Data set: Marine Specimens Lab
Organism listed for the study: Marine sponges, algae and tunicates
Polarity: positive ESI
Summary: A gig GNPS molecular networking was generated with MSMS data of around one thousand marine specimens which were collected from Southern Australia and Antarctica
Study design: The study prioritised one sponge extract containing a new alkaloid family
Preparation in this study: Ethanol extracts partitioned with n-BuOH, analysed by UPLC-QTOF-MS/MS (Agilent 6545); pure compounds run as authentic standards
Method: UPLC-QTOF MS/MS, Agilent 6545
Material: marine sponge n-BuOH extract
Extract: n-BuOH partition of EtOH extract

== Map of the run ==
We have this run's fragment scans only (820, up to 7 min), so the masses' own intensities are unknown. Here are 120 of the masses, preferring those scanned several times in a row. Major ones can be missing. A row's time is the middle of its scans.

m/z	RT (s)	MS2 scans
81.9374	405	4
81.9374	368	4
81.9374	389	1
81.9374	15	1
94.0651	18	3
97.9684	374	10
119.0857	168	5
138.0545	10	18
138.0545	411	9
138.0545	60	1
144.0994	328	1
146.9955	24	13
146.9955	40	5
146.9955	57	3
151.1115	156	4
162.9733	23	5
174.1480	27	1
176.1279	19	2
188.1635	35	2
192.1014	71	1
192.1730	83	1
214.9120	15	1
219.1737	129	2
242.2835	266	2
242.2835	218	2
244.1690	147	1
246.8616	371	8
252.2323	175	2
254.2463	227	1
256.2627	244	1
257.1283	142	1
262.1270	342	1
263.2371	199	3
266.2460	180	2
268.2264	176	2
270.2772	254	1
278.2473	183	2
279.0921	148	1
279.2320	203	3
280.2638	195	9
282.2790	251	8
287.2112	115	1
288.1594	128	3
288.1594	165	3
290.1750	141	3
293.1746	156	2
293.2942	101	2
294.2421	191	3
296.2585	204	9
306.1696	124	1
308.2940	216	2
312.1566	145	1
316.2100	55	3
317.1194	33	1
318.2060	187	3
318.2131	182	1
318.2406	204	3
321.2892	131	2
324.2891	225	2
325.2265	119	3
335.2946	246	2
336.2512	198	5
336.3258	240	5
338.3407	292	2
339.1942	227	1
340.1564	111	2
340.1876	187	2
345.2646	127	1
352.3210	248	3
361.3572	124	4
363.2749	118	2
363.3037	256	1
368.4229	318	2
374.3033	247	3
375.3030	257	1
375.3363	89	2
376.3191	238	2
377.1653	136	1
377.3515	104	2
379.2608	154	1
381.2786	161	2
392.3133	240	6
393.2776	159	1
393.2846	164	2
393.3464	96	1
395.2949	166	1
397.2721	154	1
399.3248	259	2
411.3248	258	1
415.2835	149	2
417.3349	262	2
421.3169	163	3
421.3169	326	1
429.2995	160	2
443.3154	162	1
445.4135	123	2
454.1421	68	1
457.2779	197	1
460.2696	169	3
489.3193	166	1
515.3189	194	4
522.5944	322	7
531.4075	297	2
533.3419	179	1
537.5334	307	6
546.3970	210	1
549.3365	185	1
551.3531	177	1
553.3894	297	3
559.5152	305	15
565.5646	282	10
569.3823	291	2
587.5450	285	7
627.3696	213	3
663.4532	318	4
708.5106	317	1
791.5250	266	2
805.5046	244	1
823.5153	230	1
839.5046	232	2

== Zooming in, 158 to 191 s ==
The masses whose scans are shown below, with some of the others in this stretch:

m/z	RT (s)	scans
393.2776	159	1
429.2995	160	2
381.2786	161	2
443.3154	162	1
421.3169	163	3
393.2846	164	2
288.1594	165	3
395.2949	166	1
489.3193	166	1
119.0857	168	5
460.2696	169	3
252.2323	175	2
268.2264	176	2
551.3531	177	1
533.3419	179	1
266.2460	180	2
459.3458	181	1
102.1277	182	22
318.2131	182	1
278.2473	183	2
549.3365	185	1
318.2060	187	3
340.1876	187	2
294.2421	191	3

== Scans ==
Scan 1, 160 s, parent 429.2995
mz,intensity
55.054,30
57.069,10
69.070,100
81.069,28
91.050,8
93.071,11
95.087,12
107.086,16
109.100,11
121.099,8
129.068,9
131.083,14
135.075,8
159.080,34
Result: Fragment formulas: 159.080 C11H11O+, 81.069 C6H9+, 69.070 C5H9+, 55.054 C4H7+. Ion formula probably C27H41O4+. (p = 0.60)

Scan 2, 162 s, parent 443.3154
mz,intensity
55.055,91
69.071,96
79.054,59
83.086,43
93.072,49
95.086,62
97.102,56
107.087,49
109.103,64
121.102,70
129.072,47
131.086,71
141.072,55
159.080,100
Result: Small ions: 131.086 C10H11+, 121.102 C9H13+, 95.086 C7H11+, 69.071 C5H9+, 55.055 C4H7+. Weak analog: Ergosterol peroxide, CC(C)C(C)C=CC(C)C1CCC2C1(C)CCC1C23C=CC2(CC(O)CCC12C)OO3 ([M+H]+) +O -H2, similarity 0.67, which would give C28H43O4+.

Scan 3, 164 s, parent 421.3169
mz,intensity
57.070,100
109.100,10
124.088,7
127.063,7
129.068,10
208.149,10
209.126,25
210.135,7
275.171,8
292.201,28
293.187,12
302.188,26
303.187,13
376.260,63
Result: Precursor loses C2H7N to 376.260. Small ions: 57.070 C4H9+. Tentative formulas, best first: C23H41N4O3+, score 0.11.

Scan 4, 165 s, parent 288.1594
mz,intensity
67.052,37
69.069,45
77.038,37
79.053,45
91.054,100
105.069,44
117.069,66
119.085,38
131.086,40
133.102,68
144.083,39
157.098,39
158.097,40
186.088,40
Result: Likely formula C17H21NO3 ([M+H]+, ion C17H22NO3+). (p = 0.82)

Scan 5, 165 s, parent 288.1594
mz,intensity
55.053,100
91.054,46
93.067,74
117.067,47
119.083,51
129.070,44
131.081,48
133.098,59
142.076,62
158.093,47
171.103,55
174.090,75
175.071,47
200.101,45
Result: Assigned product ions: 174.090 C11H12NO+, 55.053 C4H7+. Ion formula probably C17H22NO3+. Much of the strong signal is not assigned to this ion.

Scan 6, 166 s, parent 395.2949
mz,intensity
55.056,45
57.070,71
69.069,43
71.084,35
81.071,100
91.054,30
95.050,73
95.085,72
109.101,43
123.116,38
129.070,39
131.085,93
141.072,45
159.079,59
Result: Small ions: 131.085 C10H11+, 129.070 C10H9+, 81.071 C6H9+, 69.069 C5H9+, 57.070 C4H9+.

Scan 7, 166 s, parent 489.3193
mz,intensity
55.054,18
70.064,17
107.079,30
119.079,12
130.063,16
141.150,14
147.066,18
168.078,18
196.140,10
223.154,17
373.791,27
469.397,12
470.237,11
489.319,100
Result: Small ions: 70.064 C4H8N+, 55.054 C4H7+.

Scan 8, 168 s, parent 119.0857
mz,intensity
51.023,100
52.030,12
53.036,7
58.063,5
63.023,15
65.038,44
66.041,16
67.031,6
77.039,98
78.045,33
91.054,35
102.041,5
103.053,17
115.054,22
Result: Ion formula C9H11+; adduct and structure open. (p = 0.99)

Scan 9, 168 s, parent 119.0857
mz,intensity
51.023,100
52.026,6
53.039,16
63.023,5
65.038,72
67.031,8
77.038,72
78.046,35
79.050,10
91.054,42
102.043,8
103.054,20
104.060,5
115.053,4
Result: Fragment formulas: 103.054 C8H7+, 91.054 C7H7+, 77.038 C6H5+, 65.038 C5H5+, 53.039 C4H5+, 51.023 C4H3+. Ion formula C9H11+; adduct and structure open. (p = 0.99)

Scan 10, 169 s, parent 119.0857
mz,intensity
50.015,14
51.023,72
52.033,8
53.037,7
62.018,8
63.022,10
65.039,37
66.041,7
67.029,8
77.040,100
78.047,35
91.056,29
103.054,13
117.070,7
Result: Assigned product ions: 103.054 C8H7+, 91.056 C7H7+, 77.040 C6H5+, 65.039 C5H5+, 63.022 C5H3+, 51.023 C4H3+. Ion formula C9H11+; adduct and structure open. (p = 0.99)

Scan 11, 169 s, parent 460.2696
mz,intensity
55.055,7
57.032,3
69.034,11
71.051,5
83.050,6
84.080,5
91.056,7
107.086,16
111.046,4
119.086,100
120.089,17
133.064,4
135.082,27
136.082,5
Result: Small ions: 119.086 C9H11+, 107.086 C8H11+, 84.080 C5H10N+, 83.050 C5H7O+, 55.055 C4H7+. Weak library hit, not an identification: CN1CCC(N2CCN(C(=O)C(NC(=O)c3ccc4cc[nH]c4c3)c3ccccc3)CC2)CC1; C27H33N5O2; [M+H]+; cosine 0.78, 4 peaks.

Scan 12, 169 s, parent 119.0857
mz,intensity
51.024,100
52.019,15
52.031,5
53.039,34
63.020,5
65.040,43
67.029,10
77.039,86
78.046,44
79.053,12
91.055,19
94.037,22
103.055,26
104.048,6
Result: Assigned product ions: 77.039 C6H5+, 51.024 C4H3+. Ion formula C9H11+; adduct and structure open. (p = 0.99)

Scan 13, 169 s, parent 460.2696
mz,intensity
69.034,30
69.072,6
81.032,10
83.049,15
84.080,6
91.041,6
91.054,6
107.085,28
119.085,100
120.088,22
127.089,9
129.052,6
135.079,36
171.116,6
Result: Fragments: 135.079 C9H11O+, 119.085 C9H11+. The ion is best explained as C26H38NO6+.

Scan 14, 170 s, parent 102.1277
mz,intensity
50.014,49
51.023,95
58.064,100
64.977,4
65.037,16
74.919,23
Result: Likely formula C6H15N ([M+H]+, ion C6H16N+).

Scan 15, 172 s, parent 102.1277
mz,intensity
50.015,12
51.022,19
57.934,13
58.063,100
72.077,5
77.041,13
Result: Ion formula C6H16N+; adduct and structure open. This scan alone may not settle the call. Much of the strong signal is not assigned to this ion.

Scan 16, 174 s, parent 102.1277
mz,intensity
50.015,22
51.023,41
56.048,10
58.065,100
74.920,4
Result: [M+H]+ of C6H15N, probably Triethylamine, CCN(CC)CC. (p = 0.76). Likely class: Organonitrogen compounds.
Structure candidates for C6H15N [M+H]+, most likely first: Triethylamine, CCN(CC)CC 76%; something else 24%

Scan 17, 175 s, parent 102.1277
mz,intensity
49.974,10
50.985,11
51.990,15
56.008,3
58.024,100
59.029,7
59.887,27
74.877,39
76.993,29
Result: Ion formula probably C6H16N+. Much of the strong signal is not assigned to this ion.

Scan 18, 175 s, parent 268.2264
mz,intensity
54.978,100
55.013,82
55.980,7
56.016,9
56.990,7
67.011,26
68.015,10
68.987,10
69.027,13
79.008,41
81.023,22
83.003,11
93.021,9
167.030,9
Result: Ion formula C16H30NO2+; adduct and structure open. This scan alone may not settle the call. Much of the strong signal is not assigned to this ion.

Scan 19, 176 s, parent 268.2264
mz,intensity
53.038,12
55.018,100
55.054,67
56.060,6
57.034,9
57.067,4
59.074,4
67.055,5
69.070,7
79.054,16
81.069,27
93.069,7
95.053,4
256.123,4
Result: Fragments: 55.054 C4H7+, 55.018 C3H3O+. Ion formula C16H30NO2+; adduct and structure open. (p = 0.94)

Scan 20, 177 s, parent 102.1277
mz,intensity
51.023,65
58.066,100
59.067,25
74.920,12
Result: [M+H]+ of C6H15N, probably Triethylamine, CCN(CC)CC.

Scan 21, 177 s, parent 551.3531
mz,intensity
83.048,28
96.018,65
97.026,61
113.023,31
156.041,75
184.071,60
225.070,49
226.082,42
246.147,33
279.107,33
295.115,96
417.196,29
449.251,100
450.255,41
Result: Small ions: 113.023 C5H5O3+, 96.018 C3H2N3O+.

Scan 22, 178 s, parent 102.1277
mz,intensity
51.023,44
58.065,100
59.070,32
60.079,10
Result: Likely formula C6H15N ([M+H]+, ion C6H16N+). (p = 0.98) Likely class: Organonitrogen compounds.

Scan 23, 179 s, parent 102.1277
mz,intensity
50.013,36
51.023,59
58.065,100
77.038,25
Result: Likely formula C6H15N ([M+H]+, ion C6H16N+).

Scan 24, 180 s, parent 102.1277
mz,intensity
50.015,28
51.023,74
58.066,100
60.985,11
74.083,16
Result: Likely formula C6H15N ([M+H]+, ion C6H16N+).

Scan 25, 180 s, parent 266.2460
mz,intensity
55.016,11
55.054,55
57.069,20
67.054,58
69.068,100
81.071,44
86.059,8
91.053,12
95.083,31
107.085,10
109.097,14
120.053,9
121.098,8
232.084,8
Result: Tentative formulas, best first: C17H32NO+, score 0.68. Assuming C17H32NO+: assigned product ions: 81.071 C6H9+, 69.068 C5H9+, 67.054 C5H7+, 55.054 C4H7+.

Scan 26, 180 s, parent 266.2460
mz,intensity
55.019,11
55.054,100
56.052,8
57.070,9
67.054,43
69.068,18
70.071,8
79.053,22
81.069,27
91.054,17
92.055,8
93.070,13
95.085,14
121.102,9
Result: Fragments: 67.054 C5H7+, 55.054 C4H7+. Ion formula probably C17H32NO+. (p = 0.62)

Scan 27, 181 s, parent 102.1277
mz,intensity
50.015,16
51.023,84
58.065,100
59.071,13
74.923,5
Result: [M+H]+ of C6H15N, probably Triethylamine, CCN(CC)CC.

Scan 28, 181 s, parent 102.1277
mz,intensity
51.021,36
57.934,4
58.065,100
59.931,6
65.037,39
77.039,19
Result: Likely formula C6H15N ([M+H]+, ion C6H16N+). (p = 0.83).
Structure candidates, most likely first: Triethylamine, CCN(CC)CC as [M+H]+ 41%; trimethyl(propyl)azanium, CCC[N+](C)(C)C as [M]+ 6%; N,N-dimethylbutylamine, CCCCN(C)C as [M+H]+ 5%; hexylamine, CCCCCCN as [M+H]+ 3%; something else 45%

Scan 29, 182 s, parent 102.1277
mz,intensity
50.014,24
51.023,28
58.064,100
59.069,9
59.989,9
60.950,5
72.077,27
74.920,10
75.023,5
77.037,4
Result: Likely formula C6H15N ([M+H]+, ion C6H16N+). This scan alone may not settle the call. (p = 0.90).
Structure candidates for C6H15N [M+H]+, most likely first: Triethylamine, CCN(CC)CC 35%; hexylamine, CCCCCCN 14%; N,N-dimethylbutylamine, CCCCN(C)C 10%; something else 41%

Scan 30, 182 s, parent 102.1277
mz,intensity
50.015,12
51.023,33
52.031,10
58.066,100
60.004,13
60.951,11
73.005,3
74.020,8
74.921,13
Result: [M+H]+ of C6H15N, probably Triethylamine, CCN(CC)CC. (p = 0.74).
Structure candidates for C6H15N [M+H]+, most likely first: Triethylamine, CCN(CC)CC 74%; something else 26%

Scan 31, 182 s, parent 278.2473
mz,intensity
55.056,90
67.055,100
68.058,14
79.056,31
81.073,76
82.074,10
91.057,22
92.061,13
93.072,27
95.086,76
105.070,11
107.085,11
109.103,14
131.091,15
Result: Small ions: 105.070 C8H9+, 95.086 C7H11+, 67.055 C5H7+.

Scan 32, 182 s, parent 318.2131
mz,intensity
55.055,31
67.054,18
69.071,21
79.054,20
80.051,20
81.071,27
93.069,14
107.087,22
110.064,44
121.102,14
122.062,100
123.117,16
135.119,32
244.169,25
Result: Small ions: 107.087 C8H11+, 81.071 C6H9+, 79.054 C6H7+, 69.071 C5H9+, 55.055 C4H7+.

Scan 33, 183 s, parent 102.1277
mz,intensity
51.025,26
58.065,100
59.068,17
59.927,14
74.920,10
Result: Likely formula C6H15N ([M+H]+, ion C6H16N+). (p = 0.97)

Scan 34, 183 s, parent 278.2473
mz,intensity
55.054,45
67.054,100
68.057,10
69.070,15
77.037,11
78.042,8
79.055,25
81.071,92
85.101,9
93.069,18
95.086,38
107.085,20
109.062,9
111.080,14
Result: Fragment formulas: 81.071 C6H9+, 67.054 C5H7+, 55.054 C4H7+. Ion formula C18H32NO+; adduct and structure open. (p = 0.99)

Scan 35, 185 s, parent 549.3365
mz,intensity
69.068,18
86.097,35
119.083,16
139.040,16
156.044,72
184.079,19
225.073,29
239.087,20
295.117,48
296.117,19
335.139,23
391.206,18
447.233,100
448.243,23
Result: Small ions: 86.097 C5H12N+.

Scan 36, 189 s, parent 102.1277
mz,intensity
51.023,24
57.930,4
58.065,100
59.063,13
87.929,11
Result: Likely formula C6H15N ([M+H]+, ion C6H16N+). (p = 0.97). Likely class: Organonitrogen compounds.
Structure candidates for C6H15N [M+H]+, most likely first: Triethylamine, CCN(CC)CC 38%; 1,3-Dimethylbutylamine, CC(C)CC(C)N 11%; Dipropylamine, CCCNCCC 10%; something else 41%

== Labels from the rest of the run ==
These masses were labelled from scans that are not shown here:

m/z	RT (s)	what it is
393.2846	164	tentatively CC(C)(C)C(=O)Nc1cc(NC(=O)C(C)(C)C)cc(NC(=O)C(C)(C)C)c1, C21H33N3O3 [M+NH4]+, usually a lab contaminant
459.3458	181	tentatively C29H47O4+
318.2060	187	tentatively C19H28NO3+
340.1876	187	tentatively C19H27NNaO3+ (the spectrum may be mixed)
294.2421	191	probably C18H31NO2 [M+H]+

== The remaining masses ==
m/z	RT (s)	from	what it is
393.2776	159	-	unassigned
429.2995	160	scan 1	tentatively C27H41O4+
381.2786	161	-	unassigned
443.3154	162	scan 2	unassigned
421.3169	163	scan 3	unassigned
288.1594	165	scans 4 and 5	probably C17H21NO3 [M+H]+
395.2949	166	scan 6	unassigned
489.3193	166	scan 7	unassigned
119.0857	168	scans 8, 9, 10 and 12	C9H11+
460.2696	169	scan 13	C26H38NO6+
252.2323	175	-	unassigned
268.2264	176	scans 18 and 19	probably C16H30NO2+ (the spectrum may be mixed)
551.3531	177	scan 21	unassigned
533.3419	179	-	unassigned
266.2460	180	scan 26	tentatively C17H32NO+
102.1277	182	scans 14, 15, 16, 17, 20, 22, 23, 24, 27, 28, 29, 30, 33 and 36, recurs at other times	likely Triethylamine, C6H15N [M+H]+, usually a lab contaminant (perhaps background, or a peak's tail)
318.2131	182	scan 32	unassigned
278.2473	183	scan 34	C18H32NO+
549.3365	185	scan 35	unassigned